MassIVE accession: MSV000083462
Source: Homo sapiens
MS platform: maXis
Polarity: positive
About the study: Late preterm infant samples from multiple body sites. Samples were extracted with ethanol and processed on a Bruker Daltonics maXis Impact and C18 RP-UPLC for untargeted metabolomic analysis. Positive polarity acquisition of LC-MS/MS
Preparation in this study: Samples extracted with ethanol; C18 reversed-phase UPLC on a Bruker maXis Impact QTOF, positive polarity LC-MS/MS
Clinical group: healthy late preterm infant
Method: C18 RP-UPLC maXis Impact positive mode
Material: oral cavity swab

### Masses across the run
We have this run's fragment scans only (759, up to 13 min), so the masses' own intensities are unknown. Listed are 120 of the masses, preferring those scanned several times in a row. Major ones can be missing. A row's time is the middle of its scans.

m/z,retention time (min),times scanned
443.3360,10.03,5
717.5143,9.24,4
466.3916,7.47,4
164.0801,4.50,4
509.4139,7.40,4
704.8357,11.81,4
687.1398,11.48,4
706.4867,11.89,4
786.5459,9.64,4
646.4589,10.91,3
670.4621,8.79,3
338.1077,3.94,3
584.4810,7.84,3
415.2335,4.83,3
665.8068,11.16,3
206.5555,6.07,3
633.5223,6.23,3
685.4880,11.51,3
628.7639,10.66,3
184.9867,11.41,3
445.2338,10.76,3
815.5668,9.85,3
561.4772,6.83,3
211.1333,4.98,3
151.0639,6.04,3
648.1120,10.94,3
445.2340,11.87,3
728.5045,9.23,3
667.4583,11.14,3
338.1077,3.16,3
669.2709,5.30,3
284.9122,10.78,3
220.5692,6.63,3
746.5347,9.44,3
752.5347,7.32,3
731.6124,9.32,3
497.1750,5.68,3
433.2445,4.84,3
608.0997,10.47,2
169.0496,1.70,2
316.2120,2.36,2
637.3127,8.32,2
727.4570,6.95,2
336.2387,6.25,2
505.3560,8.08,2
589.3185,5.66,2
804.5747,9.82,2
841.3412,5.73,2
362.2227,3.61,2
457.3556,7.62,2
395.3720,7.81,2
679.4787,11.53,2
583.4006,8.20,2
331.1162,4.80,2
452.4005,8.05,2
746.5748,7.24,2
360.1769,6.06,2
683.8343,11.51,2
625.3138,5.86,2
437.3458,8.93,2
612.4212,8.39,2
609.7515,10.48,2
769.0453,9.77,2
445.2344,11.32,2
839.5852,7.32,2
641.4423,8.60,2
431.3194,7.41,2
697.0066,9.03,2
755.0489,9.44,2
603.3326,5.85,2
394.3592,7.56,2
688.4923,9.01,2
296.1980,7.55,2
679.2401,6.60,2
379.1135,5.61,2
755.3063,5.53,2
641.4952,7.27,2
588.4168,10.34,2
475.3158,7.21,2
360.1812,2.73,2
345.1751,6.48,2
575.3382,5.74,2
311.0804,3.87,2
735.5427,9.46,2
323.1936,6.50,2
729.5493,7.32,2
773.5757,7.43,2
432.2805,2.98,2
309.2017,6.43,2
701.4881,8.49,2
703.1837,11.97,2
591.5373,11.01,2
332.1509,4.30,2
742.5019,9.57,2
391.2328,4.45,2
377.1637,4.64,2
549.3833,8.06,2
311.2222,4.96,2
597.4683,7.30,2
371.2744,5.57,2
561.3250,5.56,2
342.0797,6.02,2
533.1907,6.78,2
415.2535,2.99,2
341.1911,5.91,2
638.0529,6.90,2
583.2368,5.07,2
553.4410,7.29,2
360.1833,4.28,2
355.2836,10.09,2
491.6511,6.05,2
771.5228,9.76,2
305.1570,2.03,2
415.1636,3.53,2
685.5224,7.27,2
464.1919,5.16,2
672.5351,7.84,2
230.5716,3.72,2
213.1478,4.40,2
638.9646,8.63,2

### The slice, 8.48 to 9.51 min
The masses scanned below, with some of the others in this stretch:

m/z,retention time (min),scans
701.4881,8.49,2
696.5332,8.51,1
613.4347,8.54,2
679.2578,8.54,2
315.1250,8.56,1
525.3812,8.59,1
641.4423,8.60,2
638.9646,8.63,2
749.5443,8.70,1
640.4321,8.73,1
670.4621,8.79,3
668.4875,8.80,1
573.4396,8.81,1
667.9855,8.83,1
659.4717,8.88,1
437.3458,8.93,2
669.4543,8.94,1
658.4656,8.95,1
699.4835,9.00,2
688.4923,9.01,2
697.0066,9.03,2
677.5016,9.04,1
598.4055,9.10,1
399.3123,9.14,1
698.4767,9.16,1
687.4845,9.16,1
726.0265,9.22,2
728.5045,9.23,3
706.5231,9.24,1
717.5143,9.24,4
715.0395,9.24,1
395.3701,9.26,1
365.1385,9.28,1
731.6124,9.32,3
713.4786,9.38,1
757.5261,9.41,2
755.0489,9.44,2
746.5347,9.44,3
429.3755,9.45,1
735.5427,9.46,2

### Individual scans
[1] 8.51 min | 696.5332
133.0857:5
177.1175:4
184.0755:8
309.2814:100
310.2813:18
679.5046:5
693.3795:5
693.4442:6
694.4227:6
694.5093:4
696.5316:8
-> Tentatively CCCCCCCCC=CCCCCCCCC(=O)OCCOCCOCCOCCOCCOCCOCCOCCOCCO or a related isomer (C36H70O11, [M+NH4]+).
Peak assignments:
m/z 696.5316 C36H74NO11+ (precursor)
m/z 679.5046 C36H71O11+ (NH3 lost)
m/z 309.2814 C20H37O2+
m/z 184.0755 C12H10NO+
m/z 133.0857 C6H13O3+

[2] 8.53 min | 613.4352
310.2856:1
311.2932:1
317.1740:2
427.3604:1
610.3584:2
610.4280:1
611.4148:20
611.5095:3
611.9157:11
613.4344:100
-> Best ion formula, uncertain: C32H62NaO9+. This ion alone may not settle the call.

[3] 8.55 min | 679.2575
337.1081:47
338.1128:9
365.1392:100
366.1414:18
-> Candidate ion formulas, none certain: C33H43O15+ 0.29. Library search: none.

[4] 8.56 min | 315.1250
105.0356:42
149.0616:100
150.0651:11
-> Likely Diethylene glycol dibenzoate, O=C(OCCOCCOC(=O)c1ccccc1)c1ccccc1 or a close isomer (C18H18O5, [M+H]+).
Peak assignments:
m/z 149.0616 C9H9O2+ (C9H10O3 lost)
m/z 105.0356 C7H5O+
Structure candidates for C18H18O5 [M+H]+, most likely first:
Diethylene glycol dibenzoate, O=C(OCCOCCOC(=O)c1ccccc1)c1ccccc1 45%
none of these 55%

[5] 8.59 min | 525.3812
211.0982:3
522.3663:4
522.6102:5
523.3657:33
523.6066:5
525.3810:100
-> Best ion formula, uncertain: C28H54NaO7+. A better scan would help confirm this.

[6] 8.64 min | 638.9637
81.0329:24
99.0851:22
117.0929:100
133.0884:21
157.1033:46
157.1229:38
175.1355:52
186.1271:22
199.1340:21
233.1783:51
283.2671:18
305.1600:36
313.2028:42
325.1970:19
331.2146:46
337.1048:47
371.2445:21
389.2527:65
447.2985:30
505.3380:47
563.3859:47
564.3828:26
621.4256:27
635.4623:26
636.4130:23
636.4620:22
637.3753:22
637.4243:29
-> Small ions: 117.0929 C6H13O2+. No formula scored well. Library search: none.

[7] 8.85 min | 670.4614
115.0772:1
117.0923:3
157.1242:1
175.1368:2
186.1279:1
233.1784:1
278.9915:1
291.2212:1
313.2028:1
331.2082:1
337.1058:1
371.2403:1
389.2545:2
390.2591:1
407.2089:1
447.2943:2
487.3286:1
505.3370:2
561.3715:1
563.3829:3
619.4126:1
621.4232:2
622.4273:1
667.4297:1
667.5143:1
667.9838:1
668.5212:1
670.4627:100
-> Small ions: 157.1242 C9H17O2+, 115.0772 C6H11O2+. No formula scored well. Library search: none.

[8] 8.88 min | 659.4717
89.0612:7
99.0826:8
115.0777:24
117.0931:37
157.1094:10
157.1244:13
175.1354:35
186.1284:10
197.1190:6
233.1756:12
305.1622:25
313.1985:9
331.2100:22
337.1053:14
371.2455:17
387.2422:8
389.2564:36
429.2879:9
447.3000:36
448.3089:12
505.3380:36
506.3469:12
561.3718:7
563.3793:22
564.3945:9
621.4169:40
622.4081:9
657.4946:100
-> Small ions: 157.1244 C9H17O2+, 117.0931 C6H13O2+, 89.0612 C4H9O2+. No formula scored well. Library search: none.

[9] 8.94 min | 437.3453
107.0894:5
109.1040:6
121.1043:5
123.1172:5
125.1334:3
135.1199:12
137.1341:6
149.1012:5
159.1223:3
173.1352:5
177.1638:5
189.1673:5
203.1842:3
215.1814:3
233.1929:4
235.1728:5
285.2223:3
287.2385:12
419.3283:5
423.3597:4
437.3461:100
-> Composition C30H45O2+; not identified further. A better scan would help confirm this.

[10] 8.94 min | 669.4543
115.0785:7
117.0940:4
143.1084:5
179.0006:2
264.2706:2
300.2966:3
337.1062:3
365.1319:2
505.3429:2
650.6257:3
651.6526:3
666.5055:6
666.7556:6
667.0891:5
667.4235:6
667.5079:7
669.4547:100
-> Best ion formula, uncertain: C35H67NaO8P+. This ion alone may not settle the call.

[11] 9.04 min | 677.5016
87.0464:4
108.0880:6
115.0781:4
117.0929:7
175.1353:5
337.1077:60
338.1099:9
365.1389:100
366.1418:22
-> Best ion formula, uncertain: C37H70N2NaO7+. A better scan would help confirm this.

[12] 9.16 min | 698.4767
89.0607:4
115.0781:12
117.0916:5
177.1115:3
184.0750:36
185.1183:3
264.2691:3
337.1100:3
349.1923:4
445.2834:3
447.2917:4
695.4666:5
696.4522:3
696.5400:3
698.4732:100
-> Level 3: PC 30:4 | C38H68NO8P | [M+H]+.
Peak assignments:
m/z 698.4732 C38H69NO8P+ (precursor)
m/z 264.2691 C18H34N+
m/z 185.1183 C10H17O3+
m/z 117.0916 C6H13O2+

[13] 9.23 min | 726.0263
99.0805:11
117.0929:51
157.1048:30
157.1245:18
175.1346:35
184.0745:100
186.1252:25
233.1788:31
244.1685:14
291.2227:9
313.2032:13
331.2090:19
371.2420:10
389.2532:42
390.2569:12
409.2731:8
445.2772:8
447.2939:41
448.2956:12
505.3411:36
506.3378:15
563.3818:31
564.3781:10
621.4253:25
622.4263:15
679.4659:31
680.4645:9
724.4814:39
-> Small ions: 157.1245 C9H17O2+, 117.0929 C6H13O2+. No formula scored well. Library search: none.

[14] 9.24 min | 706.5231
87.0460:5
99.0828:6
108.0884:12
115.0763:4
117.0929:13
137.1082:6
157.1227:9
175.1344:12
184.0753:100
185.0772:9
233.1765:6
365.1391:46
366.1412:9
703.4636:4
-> Small ions: 137.1082 C8H13N2+, 117.0929 C6H13O2+, 87.0460 C4H7O2+. No formula scored well. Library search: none.

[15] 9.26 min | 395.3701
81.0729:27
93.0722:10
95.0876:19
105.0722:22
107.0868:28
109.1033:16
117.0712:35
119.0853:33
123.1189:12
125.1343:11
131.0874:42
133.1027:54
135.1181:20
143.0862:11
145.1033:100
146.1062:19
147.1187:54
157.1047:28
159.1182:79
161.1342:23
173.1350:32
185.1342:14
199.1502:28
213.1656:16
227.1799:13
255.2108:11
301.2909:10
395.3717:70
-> C29H47+; most likely C29H50O2 as [M+H-2H2O]+. No structure assigned. Class: Steroids and steroid derivatives.
Peak assignments:
m/z 395.3717 C29H47+ (precursor)
m/z 301.2909 C22H37+ (C7H10 lost)
m/z 255.2108 C19H27+ (C10H20 lost)
m/z 227.1799 C17H23+ (C12H24 lost)
m/z 213.1656 C16H21+ (C13H26 lost)
m/z 199.1502 C15H19+ (C14H28 lost)
m/z 185.1342 C14H17+
m/z 161.1342 C12H17+
m/z 159.1182 C12H15+
m/z 147.1187 C11H15+
m/z 145.1033 C11H13+
m/z 143.0862 C11H11+
m/z 135.1181 C10H15+
m/z 133.1027 C10H13+
m/z 131.0874 C10H11+
m/z 125.1343 C9H17+
m/z 123.1189 C9H15+
m/z 119.0853 C9H11+
m/z 117.0712 C9H9+
m/z 109.1033 C8H13+
m/z 107.0868 C8H11+
m/z 95.0876 C7H11+

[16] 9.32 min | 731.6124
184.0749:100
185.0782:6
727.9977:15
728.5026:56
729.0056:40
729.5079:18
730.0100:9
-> Composition C41H84N2O6P+; not identified further. Some main peaks are unassigned, so the spectrum may be mixed.

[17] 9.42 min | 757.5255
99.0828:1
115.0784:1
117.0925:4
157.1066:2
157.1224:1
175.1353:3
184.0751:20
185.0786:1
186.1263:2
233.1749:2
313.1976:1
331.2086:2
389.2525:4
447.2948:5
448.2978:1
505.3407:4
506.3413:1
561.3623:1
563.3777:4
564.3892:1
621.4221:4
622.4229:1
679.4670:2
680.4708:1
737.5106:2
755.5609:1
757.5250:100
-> Best ion formula, uncertain: C42H75N2NaO6P+. This ion alone may not settle the call.
Peak assignments:
m/z 757.5250 C42H75N2NaO6P+ (precursor)
m/z 561.3623 C31H55NaO5P+ (C11H20N2O lost)
m/z 157.1224 C9H17O2+
m/z 117.0925 C6H13O2+

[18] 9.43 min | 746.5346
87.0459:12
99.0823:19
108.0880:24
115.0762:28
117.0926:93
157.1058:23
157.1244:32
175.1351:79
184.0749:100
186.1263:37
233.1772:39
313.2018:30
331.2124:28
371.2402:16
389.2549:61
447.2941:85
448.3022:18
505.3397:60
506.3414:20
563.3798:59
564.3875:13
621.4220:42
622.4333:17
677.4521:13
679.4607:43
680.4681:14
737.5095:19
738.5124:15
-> Small ions: 157.1244 C9H17O2+, 99.0823 C6H11O+, 87.0459 C4H7O2+. Candidate ion formulas, none certain: C47H72NO6+ 0.10. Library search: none.

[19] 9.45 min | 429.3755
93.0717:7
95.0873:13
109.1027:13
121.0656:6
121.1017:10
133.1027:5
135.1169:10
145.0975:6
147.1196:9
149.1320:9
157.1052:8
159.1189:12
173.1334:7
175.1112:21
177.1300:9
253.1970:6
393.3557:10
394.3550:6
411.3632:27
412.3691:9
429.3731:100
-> C29H49O2+; most likely C29H48O2 as [M+H]+. No structure assigned. Class: Steroids and steroid derivatives. A better scan would help confirm this.
Peak assignments:
m/z 429.3731 C29H49O2+ (precursor)
m/z 411.3632 C29H47O+ (H2O lost)
m/z 393.3557 C29H45+ (2 H2O lost)
m/z 175.1112 C12H15O+
m/z 173.1334 C13H17+
m/z 159.1189 C12H15+
m/z 149.1320 C11H17+
m/z 135.1169 C10H15+
m/z 133.1027 C10H13+
m/z 121.1017 C9H13+
m/z 121.0656 C8H9O+
m/z 109.1027 C8H13+
m/z 95.0873 C7H11+
m/z 93.0717 C7H9+
Structure candidates for C29H48O2 [M+H]+, most likely first:
CCC(CCC(C)C1CCC2C3C(=O)C=C4CC(O)CCC4(C)C3CCC12C)C(C)C 40%
CCC(CCC(C)C1CCC2C3C(C=O)=C4CC(O)CCC4(C)C3CCC12C)C(C)C 7%
CCC(CCC(C)C1CCC2C3C(=O)C(=O)C4CCCCC4(C)C3CCC12C)C(C)C 4%
1alpha-Hydroxyvitamin D5, C=C1C(=CC=C2CCCC3(C)C2CCC3C(C)CCC(CC)C(C)C)CC(O)CC1O 3%
none of these 46%

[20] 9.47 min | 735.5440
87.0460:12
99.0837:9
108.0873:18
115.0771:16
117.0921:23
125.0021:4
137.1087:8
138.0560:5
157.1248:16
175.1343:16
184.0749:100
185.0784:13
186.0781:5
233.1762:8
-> Composition C42H76N2O6P+; not identified further.
Peak assignments:
m/z 138.0560 C7H8NO2+
m/z 117.0921 C6H13O2+
m/z 115.0771 C6H11O2+
m/z 87.0460 C4H7O2+

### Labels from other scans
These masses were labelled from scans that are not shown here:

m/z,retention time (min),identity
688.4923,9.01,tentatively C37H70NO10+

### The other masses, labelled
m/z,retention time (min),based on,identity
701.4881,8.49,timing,"probably [M+Na]+ of the molecule that gives 696.5332 (C36H70O11), usually a lab contaminant"
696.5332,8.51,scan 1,"tentatively CCCCCCCCC=CCCCCCCCC(=O)OCCOCCOCCOCCOCCOCCOCCOCCOCCO or an isomer, C36H70O11 [M+NH4]+, usually a lab contaminant"
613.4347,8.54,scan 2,tentatively C32H62NaO9+
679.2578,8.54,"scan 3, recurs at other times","unknown (perhaps background, or a peak's tail)"
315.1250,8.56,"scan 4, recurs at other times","likely Diethylene glycol dibenzoate or an isomer, C18H18O5 [M+H]+, usually a lab contaminant (perhaps background, or a peak's tail)"
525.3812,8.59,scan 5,tentatively C28H54NaO7+
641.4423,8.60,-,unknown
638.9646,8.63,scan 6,unknown
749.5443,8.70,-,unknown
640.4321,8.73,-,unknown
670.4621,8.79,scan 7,unknown
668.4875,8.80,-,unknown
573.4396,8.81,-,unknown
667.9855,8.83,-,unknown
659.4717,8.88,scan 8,unknown
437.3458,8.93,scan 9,probably C30H45O2+
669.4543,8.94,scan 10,tentatively C35H67NaO8P+
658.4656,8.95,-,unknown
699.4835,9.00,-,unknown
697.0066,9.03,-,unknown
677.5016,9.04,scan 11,tentatively C37H70N2NaO7+
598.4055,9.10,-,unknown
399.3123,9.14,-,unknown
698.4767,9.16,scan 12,"PC 30:4, C38H68NO8P [M+H]+"
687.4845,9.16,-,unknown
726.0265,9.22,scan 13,unknown
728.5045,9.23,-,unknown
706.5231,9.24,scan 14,unknown
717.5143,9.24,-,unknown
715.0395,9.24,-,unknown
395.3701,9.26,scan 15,probably C29H50O2 [M+H-2H2O]+
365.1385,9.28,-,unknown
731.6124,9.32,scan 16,probably C41H84N2O6P+ (the spectrum may be mixed)
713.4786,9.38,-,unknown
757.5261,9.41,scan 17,tentatively C42H75N2NaO6P+
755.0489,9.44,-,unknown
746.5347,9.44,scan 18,unknown
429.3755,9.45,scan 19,probably C29H48O2 [M+H]+
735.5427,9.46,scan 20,C42H76N2O6P+

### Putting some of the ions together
- At 8.51 min, 2 masses probably come from one molecule, tentatively CCCCCCCCC=CCCCCCCCC(=O)OCCOCCOCCOCCOCCOCCOCCOCCOCCO or an isomer (C36H70O11), usually a lab contaminant: 696.5332 [M+NH4]+ and 701.4881 [M+Na]+.